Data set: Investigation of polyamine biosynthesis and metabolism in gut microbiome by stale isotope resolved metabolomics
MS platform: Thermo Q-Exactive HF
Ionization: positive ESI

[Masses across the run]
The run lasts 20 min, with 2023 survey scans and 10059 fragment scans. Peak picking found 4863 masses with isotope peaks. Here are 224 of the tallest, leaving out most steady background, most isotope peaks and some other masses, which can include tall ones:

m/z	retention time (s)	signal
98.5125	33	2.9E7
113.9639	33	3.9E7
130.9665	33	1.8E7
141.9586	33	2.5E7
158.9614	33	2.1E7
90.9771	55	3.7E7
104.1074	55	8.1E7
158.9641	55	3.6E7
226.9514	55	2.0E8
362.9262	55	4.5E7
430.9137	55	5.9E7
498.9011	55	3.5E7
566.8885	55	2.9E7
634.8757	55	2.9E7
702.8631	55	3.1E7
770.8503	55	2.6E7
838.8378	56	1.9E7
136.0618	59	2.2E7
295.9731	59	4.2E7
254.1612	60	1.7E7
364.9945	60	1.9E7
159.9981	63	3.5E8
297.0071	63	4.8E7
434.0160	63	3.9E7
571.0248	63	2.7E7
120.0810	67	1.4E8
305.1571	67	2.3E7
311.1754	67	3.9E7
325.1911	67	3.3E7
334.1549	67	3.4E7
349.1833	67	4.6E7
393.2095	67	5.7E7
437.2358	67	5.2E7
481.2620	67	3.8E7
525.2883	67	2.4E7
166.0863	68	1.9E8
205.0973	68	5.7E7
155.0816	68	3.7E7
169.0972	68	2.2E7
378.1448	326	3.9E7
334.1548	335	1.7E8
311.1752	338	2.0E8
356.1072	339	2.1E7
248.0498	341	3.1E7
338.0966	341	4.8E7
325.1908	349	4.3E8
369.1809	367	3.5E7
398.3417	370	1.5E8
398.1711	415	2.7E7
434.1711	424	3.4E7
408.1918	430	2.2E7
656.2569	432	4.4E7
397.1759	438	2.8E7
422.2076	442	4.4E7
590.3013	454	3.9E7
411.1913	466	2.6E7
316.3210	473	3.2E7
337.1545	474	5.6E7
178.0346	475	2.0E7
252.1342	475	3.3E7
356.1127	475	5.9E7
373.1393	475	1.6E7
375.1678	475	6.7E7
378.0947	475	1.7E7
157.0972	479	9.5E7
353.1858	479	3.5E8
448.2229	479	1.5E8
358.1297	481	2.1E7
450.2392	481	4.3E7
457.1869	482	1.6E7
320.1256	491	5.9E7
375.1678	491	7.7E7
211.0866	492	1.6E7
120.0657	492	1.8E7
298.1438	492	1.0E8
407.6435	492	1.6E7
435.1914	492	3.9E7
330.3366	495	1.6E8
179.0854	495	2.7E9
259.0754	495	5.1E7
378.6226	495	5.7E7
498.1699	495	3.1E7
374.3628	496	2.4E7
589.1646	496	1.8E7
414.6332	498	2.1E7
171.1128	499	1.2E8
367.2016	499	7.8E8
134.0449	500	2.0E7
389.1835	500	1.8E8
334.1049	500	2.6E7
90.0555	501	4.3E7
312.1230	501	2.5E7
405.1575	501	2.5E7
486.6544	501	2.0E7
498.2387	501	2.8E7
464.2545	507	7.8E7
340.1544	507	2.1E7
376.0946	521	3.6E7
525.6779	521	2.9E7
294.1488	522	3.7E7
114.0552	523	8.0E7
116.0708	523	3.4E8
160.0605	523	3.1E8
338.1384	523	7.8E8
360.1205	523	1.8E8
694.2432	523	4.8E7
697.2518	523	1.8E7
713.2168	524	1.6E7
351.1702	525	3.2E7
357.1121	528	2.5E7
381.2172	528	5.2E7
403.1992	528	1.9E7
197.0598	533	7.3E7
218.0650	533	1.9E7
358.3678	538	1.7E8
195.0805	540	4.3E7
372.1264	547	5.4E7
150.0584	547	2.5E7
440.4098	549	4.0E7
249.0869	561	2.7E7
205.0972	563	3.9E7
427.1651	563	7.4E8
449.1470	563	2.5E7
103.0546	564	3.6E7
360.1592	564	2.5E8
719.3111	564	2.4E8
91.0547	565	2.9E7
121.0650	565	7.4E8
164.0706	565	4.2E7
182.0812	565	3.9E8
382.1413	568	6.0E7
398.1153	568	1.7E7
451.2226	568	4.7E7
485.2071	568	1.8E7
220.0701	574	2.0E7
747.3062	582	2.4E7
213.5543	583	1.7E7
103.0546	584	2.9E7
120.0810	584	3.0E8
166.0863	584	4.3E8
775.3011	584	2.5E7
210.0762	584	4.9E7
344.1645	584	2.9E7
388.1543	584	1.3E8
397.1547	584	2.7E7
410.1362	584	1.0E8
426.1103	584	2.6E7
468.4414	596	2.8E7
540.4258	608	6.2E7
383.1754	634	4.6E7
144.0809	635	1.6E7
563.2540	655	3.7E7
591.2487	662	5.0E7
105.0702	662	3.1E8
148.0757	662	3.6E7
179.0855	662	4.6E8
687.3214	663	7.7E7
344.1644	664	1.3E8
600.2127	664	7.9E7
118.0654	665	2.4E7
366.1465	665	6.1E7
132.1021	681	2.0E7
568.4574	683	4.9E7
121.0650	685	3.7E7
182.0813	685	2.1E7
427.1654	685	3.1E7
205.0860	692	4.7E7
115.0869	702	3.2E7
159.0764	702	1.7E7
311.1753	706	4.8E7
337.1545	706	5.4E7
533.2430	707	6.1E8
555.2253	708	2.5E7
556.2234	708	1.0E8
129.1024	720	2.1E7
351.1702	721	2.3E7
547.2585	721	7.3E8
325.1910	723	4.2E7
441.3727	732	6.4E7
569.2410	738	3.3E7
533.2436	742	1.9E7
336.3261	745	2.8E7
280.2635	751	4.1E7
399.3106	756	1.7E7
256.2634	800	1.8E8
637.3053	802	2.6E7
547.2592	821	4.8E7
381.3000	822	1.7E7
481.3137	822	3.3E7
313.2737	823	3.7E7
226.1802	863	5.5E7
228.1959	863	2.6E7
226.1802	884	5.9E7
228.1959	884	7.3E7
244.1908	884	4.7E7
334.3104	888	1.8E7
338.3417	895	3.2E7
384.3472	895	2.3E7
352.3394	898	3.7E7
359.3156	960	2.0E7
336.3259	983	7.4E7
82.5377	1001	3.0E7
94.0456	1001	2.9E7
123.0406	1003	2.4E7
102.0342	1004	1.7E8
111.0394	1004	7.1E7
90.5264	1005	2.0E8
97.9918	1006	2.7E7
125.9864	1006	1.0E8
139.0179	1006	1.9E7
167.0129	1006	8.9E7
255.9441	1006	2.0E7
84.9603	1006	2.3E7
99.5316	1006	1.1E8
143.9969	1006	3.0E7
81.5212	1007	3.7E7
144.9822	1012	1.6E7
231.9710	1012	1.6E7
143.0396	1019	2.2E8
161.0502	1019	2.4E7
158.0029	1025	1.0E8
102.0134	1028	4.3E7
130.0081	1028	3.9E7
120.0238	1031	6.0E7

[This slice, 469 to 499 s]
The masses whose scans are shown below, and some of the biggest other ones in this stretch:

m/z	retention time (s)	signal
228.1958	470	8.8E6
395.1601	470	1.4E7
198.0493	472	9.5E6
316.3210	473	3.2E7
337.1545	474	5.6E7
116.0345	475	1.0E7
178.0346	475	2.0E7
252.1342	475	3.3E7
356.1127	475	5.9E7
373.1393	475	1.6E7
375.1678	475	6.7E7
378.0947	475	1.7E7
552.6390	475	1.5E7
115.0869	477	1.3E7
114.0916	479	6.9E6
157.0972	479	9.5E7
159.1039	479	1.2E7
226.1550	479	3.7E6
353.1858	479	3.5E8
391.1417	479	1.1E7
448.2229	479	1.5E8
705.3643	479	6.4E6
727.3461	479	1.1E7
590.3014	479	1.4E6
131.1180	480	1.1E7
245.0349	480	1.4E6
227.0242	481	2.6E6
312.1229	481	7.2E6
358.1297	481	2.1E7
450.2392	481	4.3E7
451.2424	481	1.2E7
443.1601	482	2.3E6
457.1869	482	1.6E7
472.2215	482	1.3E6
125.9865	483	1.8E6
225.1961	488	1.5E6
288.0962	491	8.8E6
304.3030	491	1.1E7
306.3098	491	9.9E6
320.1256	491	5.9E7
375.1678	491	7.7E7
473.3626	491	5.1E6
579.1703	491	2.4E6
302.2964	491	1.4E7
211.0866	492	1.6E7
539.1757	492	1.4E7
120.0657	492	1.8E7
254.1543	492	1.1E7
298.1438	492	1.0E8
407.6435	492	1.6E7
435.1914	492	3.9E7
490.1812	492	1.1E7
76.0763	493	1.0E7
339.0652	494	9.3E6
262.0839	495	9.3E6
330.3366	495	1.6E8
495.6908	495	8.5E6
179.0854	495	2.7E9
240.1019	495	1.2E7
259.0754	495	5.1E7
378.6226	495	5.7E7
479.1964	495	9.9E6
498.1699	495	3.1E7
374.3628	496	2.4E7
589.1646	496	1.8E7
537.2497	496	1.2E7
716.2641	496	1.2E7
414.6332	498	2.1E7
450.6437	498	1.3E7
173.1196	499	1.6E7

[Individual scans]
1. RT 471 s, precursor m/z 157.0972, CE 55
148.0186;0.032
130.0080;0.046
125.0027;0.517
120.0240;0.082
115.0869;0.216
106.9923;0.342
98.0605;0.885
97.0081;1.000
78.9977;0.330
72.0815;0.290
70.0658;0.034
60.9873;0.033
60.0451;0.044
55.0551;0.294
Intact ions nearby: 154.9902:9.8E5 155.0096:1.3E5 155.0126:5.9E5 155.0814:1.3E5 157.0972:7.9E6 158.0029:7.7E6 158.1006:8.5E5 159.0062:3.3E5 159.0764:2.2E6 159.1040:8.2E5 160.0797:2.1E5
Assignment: The ion is C7H13N2O2+. Some main peaks are unassigned, so the spectrum may be mixed.

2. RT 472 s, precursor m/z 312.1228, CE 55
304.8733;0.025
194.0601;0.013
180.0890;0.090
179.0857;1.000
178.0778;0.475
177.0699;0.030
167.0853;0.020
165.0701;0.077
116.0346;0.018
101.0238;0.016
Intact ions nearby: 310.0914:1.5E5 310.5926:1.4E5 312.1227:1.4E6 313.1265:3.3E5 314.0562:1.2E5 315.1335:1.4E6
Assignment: The ion is C18H18NO4+. (p = 0.98).
Annotated peaks: 165.0701 C13H9+ (loss of C5H9NO4) | 178.0778 C14H10+• | 179.0857 C14H11+ (loss of C4H7NO4)

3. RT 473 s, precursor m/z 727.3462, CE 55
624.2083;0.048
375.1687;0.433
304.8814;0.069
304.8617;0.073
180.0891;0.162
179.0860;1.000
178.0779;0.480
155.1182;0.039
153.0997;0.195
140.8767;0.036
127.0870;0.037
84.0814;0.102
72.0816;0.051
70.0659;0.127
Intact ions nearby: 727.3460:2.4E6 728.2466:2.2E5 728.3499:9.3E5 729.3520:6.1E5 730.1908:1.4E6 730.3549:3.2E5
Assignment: Ion formula probably C42H48N4NaO6+. (p = 0.66).
Annotated peaks: 70.0659 C4H8N+ | 72.0816 C4H10N+ | 84.0814 C5H10N+ | 178.0779 C14H10+• | 179.0860 C14H11+

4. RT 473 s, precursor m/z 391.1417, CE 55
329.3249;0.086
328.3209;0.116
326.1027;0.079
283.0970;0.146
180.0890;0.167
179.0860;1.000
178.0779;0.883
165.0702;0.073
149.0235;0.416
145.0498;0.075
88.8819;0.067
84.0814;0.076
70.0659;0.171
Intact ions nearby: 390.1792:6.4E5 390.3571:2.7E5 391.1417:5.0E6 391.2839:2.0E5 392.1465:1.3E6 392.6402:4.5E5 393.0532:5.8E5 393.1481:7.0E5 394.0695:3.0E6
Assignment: C21H24KN2O3+; most likely C21H24N2O3 as [M+K]+. No structure assigned. (p = 0.90). Likely class: Fluorenes. This ion alone may not settle the call.
Annotated peaks: 70.0659 C4H8N+ | 84.0814 C5H10N+ | 149.0235 C8H5O3+ | 165.0702 C13H9+ | 178.0779 C14H10+• | 179.0860 C14H11+

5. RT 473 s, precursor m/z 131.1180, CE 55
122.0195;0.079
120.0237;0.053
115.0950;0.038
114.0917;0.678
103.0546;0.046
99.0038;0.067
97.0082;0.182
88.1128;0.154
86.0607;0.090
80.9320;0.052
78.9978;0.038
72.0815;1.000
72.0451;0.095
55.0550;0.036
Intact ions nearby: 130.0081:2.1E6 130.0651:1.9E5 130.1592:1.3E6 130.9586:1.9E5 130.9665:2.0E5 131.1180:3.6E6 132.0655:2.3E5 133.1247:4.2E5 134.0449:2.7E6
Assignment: C6H15N2O+; most likely C6H14N2O as [M+H]+. No structure assigned. (p = 1.00). Likely class: Carboximidic acids and derivatives.
Candidates for C6H14N2O [M+H]+, with the chance of each: N-acetylputrescine, CC(=O)NCCCCN (0.22) | something else (0.78)
Annotated peaks: 72.0451 C3H6NO+ (loss of C3H9N) | 72.0815 C4H10N+ (loss of C2H5NO) | 86.0607 C4H8NO+ (loss of C2H7N) | 88.1128 C5H14N+ (loss of HNCO) | 114.0917 C6H12NO+ (loss of NH3)

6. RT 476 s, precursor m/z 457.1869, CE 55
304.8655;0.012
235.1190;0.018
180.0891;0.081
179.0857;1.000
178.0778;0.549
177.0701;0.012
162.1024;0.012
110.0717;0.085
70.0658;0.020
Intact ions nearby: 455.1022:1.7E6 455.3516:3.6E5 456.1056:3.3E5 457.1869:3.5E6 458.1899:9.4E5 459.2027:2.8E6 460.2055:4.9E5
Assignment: Ion formula probably C26H25N4O4+. (p = 0.66).
Annotated peaks: 110.0717 C5H8N3+ | 178.0778 C14H10+• | 179.0857 C14H11+

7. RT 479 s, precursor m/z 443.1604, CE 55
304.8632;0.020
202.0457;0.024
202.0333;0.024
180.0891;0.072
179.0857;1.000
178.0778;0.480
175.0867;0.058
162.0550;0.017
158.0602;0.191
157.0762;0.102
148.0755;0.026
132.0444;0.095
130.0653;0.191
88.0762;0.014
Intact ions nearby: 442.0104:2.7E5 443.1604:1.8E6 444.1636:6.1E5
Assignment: C26H23N2O5+; most likely C26H22N2O5 as [M+H]+. No structure assigned. (p = 0.85).
Candidates for C26H22N2O5 [M+H]+, with the chance of each: O=C(NC(CC1C(=O)Nc2ccccc21)C(=O)O)OCC1c2ccccc2-c2ccccc21 (0.46) | O=C(O)C1CC2(O)c3ccccc3NC2N1C(=O)OCC1c2ccccc2-c2ccccc21 (in silico) (0.06) | something else (0.48)
Annotated peaks: 130.0653 C9H8N+ | 132.0444 C8H6NO+ | 157.0762 C10H9N2+ | 158.0602 C10H8NO+ | 175.0867 C10H11N2O+ | 178.0778 C14H10+• | 179.0857 C14H11+

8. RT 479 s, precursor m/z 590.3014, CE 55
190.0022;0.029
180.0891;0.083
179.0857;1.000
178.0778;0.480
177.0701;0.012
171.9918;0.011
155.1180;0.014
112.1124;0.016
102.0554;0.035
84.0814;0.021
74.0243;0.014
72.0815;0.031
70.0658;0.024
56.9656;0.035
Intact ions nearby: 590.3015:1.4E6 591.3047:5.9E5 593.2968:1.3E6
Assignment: Ion formula probably C37H40N3O4+. (p = 0.68).
Candidates for C37H39N3O4 [M+H]+, with the chance of each: CN(CCCNC(=O)OCC1c2ccccc2-c2ccccc21)CCCNC(=O)OCC1c2ccccc2-c2ccccc21 (in silico) (0.09) | O=C(NCCCCNCCCNC(=O)OCC1c2ccccc2-c2ccccc21)OCC1c2ccccc2-c2ccccc21 (in silico) (0.05) | NCCCNCCCCN(C(=O)OCC1c2ccccc2-c2ccccc21)C(=O)OCC1c2ccccc2-c2ccccc21 (0.03) | something else (0.83)
Annotated peaks: 178.0778 C14H10+• | 179.0857 C14H11+

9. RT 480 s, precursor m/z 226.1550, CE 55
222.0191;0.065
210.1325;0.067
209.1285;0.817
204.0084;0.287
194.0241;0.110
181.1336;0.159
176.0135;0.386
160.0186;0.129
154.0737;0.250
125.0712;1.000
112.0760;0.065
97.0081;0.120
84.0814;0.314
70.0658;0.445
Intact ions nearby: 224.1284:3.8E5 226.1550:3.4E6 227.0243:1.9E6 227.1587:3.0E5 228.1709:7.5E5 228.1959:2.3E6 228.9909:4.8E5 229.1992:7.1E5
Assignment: C11H20N3O2+; most likely C11H19N3O2 as [M+H]+. No structure assigned. (p = 0.79).
Annotated peaks: 70.0658 C4H8N+ (loss of C7H12N2O2) | 84.0814 C5H10N+ (loss of C6H10N2O2) | 112.0760 C6H10NO+ (loss of C5H10N2O) | 125.0712 C6H9N2O+ (loss of C5H11NO) | 154.0737 C7H10N2O2+• | 181.1336 C10H17N2O+ (loss of CH3NO) | 209.1285 C11H17N2O2+ (loss of NH3)

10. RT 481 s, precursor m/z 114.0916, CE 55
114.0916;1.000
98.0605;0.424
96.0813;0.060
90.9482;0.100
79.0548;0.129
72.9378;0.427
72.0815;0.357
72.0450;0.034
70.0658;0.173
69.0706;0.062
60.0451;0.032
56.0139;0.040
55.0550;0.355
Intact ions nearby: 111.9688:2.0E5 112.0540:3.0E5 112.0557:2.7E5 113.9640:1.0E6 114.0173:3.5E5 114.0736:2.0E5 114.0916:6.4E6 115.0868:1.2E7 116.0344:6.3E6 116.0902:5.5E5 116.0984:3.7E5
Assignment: Elutes with scan 5, and together they fit one molecule, C6H14N2O, as [M+H]+ there and [M+H-NH3]+ here. So this ion is probably C6H12NO+.
Candidates for C6H11NO [M+H]+, with the chance of each: Caprolactam, OC1=NCCCCC1 (0.48) | N-acetylpyrrolidine, CC(=O)N1CCCC1 (0.04) | 3-iminohexan-2-one, CCCC(=N)C(C)=O (0.04) | something else (0.44)
Annotated peaks: 55.0550 C4H7+ (loss of C2H5NO) | 56.0139 C2H2NO+ (loss of C4H10) | 60.0451 C2H6NO+ (loss of C4H6) | 69.0706 C5H9+ (loss of CH3NO) | 70.0658 C4H8N+ (loss of C2H4O) | 72.0450 C3H6NO+ (loss of C3H6) | 72.0815 C4H10N+ (loss of C2H2O) | 79.0548 C6H7+ (loss of H2O + NH3) | 96.0813 C6H10N+ (loss of H2O) | 98.0605 C5H8NO+ (loss of CH4) | 114.0916 C6H12NO+ precursor

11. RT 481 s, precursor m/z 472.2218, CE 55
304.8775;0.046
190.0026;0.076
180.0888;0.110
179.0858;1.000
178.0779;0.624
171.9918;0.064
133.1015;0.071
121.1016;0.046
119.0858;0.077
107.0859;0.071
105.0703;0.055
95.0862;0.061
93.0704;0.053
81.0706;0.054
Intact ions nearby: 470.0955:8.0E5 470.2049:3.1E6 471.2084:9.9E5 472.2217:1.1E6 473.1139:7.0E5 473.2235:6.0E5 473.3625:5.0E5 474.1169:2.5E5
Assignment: Low-mass fragments fit 133.1015 C10H13+, 119.0858 C9H11+, 107.0859 C8H11+, 105.0703 C8H9+, 95.0862 C7H11+, 93.0704 C7H9+, 81.0706 C6H9+.

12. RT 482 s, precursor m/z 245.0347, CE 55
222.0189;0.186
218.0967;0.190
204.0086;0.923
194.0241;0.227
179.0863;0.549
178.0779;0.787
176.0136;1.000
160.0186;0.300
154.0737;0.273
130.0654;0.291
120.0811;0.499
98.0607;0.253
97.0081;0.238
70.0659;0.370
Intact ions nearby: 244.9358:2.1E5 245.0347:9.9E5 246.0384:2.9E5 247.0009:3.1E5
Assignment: Low-mass fragments fit 98.0607 C5H8NO+, 70.0659 C4H8N+. Commonly read as 70.0659 (proline immonium), though other structures fit.

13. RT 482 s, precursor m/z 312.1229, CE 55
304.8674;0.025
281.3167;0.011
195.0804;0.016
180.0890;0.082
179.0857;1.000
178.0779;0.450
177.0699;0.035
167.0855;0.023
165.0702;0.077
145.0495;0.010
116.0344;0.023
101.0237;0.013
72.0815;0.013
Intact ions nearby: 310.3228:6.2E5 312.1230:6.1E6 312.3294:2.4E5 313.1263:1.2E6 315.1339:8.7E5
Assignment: The ion is C18H18NO4+. (p = 0.98).
Annotated peaks: 165.0702 C13H9+ (loss of C5H9NO4) | 178.0779 C14H10+• | 179.0857 C14H11+ (loss of C4H7NO4)

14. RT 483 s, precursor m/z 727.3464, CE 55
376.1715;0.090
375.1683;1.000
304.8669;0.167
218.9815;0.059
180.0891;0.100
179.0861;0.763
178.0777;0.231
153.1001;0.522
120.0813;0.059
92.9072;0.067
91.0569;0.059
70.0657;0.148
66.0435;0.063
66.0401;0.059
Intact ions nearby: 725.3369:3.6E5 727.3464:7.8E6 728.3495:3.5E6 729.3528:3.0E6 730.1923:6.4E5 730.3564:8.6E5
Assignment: Comes out with scan 4, and the two masses fit one molecule, C21H24N2O3, as [M+K]+ there and [2M+Na]+ here. So this ion is probably C42H48N4NaO6+.
Annotated peaks: 70.0657 C4H8N+ | 120.0813 C8H10N+ | 153.1001 C6H14N2NaO+ | 178.0777 C14H10+• | 179.0861 C14H11+

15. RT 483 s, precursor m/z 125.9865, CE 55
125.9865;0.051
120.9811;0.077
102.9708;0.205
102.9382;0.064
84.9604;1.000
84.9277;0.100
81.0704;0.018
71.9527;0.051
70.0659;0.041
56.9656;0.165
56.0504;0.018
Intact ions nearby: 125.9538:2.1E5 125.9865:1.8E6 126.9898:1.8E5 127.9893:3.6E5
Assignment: Likely calcium adduct ion: CaC3H4NO2+. (p = 0.65)

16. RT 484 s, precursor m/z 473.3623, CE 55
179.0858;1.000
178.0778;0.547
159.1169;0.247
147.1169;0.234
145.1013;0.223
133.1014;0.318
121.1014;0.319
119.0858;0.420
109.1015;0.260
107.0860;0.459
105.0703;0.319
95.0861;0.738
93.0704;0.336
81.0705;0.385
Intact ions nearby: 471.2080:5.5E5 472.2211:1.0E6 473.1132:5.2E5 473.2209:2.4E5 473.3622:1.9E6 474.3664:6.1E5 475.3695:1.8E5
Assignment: C30H49O4+; most likely C30H48O4 as [M+H]+. No structure assigned. (p = 0.84). Likely class: Prenol lipids.
Annotated peaks: 81.0705 C6H9+ | 93.0704 C7H9+ | 95.0861 C7H11+ | 105.0703 C8H9+ | 107.0860 C8H11+ | 109.1015 C8H13+ | 119.0858 C9H11+ | 121.1014 C9H13+ | 133.1014 C10H13+ | 145.1013 C11H13+ | 147.1169 C11H15+ | 159.1169 C12H15+ | 178.0778 C14H10+• | 179.0858 C14H11+

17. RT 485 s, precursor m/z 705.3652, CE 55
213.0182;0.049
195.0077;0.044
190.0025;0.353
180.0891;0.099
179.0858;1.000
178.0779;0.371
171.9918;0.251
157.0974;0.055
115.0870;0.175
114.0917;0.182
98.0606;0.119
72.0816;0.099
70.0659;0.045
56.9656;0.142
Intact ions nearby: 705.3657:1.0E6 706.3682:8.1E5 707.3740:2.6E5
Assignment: This mass peaks at the same time as that of scan 4, and the two masses fit one molecule, C21H24N2O3, as [M+K]+ there and [2M+H]+ here. The ion is then C42H49N4O6+.
Annotated peaks: 70.0659 C4H8N+ | 72.0816 C4H10N+ | 98.0606 C5H8NO+ | 114.0917 C6H12NO+ | 115.0870 C5H11N2O+ | 157.0974 C7H13N2O2+ | 178.0779 C14H10+• | 179.0858 C14H11+

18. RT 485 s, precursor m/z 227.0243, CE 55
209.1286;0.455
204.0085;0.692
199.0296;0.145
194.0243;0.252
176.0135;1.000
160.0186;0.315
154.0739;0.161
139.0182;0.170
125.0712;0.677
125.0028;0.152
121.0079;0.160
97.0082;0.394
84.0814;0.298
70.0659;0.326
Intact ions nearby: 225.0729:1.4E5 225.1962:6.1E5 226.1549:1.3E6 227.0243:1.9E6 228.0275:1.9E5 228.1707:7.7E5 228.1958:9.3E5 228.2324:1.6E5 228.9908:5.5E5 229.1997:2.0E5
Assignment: Mass differences fit CO to 199.0296.

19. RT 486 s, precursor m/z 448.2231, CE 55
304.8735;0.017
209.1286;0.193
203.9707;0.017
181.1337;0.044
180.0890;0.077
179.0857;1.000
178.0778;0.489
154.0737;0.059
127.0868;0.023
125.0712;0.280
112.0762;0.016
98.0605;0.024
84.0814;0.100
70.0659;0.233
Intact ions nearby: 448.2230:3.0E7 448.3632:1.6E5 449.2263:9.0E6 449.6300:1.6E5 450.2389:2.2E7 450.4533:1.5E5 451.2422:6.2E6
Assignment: C26H30N3O4+; most likely C26H29N3O4 as [M+H]+. No structure assigned. (p = 0.87).
Candidates for C26H29N3O4 [M+H]+, with the chance of each: O=C(NCCCCC1NC(=O)C2CCCN2C1=O)OCC1c2ccccc2-c2ccccc21 (in silico) (0.16) | something else (0.84)
Annotated peaks: 70.0659 C4H8N+ | 84.0814 C5H10N+ | 125.0712 C6H9N2O+ | 178.0778 C14H10+• | 179.0857 C14H11+ | 181.1337 C10H17N2O+ | 209.1286 C11H17N2O2+

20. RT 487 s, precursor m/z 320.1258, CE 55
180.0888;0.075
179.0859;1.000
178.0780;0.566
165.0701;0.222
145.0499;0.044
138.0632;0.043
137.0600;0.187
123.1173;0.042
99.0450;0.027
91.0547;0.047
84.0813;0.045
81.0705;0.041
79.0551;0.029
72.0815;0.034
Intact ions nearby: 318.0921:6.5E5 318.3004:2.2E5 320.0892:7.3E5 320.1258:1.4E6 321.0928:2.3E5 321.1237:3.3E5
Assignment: The ion is C18H19NNaO3+. This ion alone may not settle the call. (p = 0.97).
Annotated peaks: 81.0705 C6H9+ | 84.0813 C5H10N+ | 91.0547 C7H7+ | 123.1173 C9H15+ (loss of C9H4NNaO3) | 137.0600 C8H9O2+ (loss of C10H10NNaO) | 165.0701 C13H9+ (loss of C5H10NNaO3) | 178.0780 C14H10+• | 179.0859 C14H11+ (loss of C4H8NNaO3)

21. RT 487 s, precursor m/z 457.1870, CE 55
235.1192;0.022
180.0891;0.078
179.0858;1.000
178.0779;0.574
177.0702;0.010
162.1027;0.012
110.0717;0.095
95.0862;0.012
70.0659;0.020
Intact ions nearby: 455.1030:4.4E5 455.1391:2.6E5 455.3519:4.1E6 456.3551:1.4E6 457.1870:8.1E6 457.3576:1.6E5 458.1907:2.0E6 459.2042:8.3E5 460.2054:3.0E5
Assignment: Ion formula probably C26H25N4O4+. (p = 0.66).
Annotated peaks: 110.0717 C5H8N3+ | 178.0779 C14H10+• | 179.0858 C14H11+

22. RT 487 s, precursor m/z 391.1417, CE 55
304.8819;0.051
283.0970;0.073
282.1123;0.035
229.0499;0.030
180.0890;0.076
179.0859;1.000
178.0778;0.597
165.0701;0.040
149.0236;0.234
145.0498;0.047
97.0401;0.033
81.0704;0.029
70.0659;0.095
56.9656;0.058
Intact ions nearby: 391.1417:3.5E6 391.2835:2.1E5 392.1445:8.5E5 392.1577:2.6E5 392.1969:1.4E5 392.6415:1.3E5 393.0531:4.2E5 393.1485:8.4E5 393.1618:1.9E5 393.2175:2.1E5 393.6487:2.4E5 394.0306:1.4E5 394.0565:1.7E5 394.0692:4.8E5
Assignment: C21H24KN2O3+; most likely C21H24N2O3 as [M+K]+. No structure assigned. (p = 0.90). Likely class: Fluorenes. This ion alone may not settle the call.
Annotated peaks: 70.0659 C4H8N+ | 149.0236 C8H5O3+ | 165.0701 C13H9+ | 178.0778 C14H10+• | 179.0859 C14H11+

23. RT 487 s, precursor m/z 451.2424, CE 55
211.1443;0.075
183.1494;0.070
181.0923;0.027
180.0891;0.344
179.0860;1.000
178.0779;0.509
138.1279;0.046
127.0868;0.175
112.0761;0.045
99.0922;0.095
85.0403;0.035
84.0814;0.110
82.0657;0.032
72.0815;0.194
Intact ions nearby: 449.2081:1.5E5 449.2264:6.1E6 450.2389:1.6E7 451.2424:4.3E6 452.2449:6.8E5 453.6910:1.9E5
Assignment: Low-mass fragments fit 127.0868 C6H11N2O+, 99.0922 C5H11N2+, 84.0814 C5H10N+, 72.0815 C4H10N+.

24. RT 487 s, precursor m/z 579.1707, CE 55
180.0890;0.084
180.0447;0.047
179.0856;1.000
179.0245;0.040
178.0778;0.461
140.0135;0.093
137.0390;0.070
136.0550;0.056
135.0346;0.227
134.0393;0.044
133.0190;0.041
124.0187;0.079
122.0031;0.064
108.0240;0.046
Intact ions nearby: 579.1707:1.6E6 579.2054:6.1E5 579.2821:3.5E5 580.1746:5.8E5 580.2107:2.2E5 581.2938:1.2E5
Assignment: No annotation.

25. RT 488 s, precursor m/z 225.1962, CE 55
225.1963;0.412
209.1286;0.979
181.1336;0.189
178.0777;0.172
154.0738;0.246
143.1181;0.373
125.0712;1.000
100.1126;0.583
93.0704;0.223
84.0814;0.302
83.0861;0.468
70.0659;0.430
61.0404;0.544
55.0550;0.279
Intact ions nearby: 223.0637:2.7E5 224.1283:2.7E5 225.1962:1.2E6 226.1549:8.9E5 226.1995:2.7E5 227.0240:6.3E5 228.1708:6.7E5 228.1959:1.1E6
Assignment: [M+H]+ of C13H24N2O; a weak lead is Dicyclohexylurea, O=C(NC1CCCCC1)NC1CCCCC1 or something close to it. (p = 0.69).
Candidates for C13H24N2O [M+H]+, with the chance of each: Dicyclohexylurea, O=C(NC1CCCCC1)NC1CCCCC1 (0.33) | something else (0.67)
Annotated peaks: 55.0550 C4H7+ (loss of C9H18N2O) | 70.0659 C4H8N+ (loss of C9H17NO) | 83.0861 C6H11+ (loss of C7H14N2O) | 84.0814 C5H10N+ (loss of C8H15NO) | 93.0704 C7H9+ (loss of C6H16N2O) | 100.1126 C6H14N+ (loss of C7H11NO) | 125.0712 C6H9N2O+ (loss of C7H16) | 143.1181 C7H15N2O+ (loss of C6H10) | 181.1336 C10H17N2O+ (loss of C3H8) | 225.1963 C13H25N2O+ precursor

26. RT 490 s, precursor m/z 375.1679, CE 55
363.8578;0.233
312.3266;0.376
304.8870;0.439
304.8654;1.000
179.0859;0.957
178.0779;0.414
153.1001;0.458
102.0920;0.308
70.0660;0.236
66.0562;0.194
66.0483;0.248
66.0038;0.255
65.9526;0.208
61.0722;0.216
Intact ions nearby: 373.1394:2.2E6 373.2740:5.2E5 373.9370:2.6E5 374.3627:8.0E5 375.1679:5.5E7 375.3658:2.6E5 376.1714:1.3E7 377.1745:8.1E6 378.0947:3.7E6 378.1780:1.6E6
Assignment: The ion is C21H24N2NaO3+. This ion alone may not settle the call. Some main peaks are unassigned, so the spectrum may be mixed.

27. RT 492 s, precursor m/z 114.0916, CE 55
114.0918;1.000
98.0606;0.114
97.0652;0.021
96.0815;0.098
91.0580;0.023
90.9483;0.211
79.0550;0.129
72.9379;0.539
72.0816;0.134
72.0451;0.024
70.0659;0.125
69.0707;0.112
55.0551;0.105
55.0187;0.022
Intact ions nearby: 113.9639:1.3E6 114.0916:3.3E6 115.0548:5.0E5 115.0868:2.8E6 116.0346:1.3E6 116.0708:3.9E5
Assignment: This mass peaks at the same time as that of scan 5, and together they fit one molecule, C6H14N2O, as [M+H]+ there and [M+H-NH3]+ here. That would make the ion C6H12NO+.
Annotated peaks: 55.0187 C3H3O+ (loss of C3H9N) | 55.0551 C4H7+ (loss of C2H5NO) | 69.0707 C5H9+ (loss of CH3NO) | 70.0659 C4H8N+ (loss of C2H4O) | 72.0451 C3H6NO+ (loss of C3H6) | 72.0816 C4H10N+ (loss of C2H2O) | 79.0550 C6H7+ (loss of H2O + NH3) | 96.0815 C6H10N+ (loss of H2O) | 98.0606 C5H8NO+ (loss of CH4) | 114.0918 C6H12NO+ precursor

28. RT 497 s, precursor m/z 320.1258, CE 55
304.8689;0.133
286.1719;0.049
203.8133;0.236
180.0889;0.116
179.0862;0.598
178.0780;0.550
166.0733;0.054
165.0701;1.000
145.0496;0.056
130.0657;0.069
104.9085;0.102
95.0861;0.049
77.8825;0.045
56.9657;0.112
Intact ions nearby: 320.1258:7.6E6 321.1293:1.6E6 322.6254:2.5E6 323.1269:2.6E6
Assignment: The ion is C18H19NNaO3+. This ion alone may not settle the call. (p = 0.97).
Annotated peaks: 95.0861 C7H11+ | 130.0657 C9H8N+ (loss of C9H11NaO3) | 165.0701 C13H9+ (loss of C5H10NNaO3) | 178.0780 C14H10+• | 179.0862 C14H11+ (loss of C4H8NNaO3)

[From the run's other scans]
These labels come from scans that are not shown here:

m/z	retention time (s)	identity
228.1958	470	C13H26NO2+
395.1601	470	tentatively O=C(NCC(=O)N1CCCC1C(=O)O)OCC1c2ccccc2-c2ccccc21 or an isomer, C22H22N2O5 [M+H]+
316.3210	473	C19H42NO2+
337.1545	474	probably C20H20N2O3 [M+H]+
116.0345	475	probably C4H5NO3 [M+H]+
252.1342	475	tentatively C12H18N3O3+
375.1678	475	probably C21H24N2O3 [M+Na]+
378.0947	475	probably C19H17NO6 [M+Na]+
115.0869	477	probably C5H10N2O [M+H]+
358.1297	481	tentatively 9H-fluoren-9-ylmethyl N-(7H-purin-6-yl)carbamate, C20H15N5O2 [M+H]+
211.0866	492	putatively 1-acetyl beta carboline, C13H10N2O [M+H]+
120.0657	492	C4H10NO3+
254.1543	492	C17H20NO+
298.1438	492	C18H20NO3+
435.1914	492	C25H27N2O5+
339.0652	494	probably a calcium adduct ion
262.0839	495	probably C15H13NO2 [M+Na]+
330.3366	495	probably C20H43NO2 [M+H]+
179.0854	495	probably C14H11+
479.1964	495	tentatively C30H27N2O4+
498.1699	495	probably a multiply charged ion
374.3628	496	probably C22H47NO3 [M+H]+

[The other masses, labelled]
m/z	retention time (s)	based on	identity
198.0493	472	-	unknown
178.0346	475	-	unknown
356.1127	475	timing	probably [M+H]+ of the molecule that gives 378.0947 (C19H17NO6)
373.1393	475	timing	probably [M+NH4]+ of the molecule that gives 378.0947 (C19H17NO6)
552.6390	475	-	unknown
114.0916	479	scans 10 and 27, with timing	probably [M+H-NH3]+ of the molecule that gives 131.1180 (C6H14N2O)
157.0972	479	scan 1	probably C7H13N2O2+ (the spectrum may be mixed)
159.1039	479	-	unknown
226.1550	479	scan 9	probably C11H19N3O2 [M+H]+
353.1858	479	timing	probably [M+H]+ of the molecule that gives 391.1417 (C21H24N2O3)
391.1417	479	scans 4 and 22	probably C21H24N2O3 [M+K]+
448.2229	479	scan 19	probably C26H29N3O4 [M+H]+
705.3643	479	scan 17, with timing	probably [2M+H]+ of the molecule that gives 391.1417 (C21H24N2O3)
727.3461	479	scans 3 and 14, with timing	probably [2M+Na]+ of the molecule that gives 391.1417 (C21H24N2O3)
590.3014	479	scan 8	tentatively C37H40N3O4+
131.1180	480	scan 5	probably C6H14N2O [M+H]+
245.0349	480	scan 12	unknown
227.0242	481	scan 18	unknown
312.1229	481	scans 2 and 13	C18H18NO4+
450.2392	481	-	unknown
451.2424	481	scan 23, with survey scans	probably an isotope peak of 450.2392
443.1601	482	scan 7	probably C26H22N2O5 [M+H]+
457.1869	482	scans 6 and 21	tentatively C26H25N4O4+
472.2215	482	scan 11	unknown
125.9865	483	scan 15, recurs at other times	probably a calcium adduct ion (perhaps background, or a peak's tail)
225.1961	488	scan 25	tentatively Dicyclohexylurea or an isomer, C13H24N2O [M+H]+, usually a lab contaminant
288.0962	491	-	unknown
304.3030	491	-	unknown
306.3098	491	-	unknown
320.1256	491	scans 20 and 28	probably C18H19NNaO3+
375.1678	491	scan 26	probably C21H24N2NaO3+ (the spectrum may be mixed)
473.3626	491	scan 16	probably C30H48O4 [M+H]+
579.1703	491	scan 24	unknown
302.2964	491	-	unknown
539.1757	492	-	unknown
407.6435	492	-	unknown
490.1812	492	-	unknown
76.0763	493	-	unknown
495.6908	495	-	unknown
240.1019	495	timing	probably [M+H]+ of the molecule that gives 262.0839 (C15H13NO2)
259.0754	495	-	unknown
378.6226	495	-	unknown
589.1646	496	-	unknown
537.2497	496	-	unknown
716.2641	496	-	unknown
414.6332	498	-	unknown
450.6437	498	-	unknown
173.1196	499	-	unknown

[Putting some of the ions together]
- At 475 s, 3 masses probably come from one molecule, C19H17NO6: 378.0947 [M+Na]+, 356.1127 [M+H]+ and 373.1393 [M+NH4]+.
- At 479 s, 4 masses probably come from one molecule, C21H24N2O3: 391.1417 [M+K]+, 353.1858 [M+H]+, 705.3643 [2M+H]+ and 727.3461 [2M+Na]+.
- At 480 s, 2 masses probably come from one molecule, C6H14N2O: 131.1180 [M+H]+ and 114.0916 [M+H-NH3]+.
- At 495 s, 2 masses probably come from one molecule, C15H13NO2: 262.0839 [M+Na]+ and 240.1019 [M+H]+.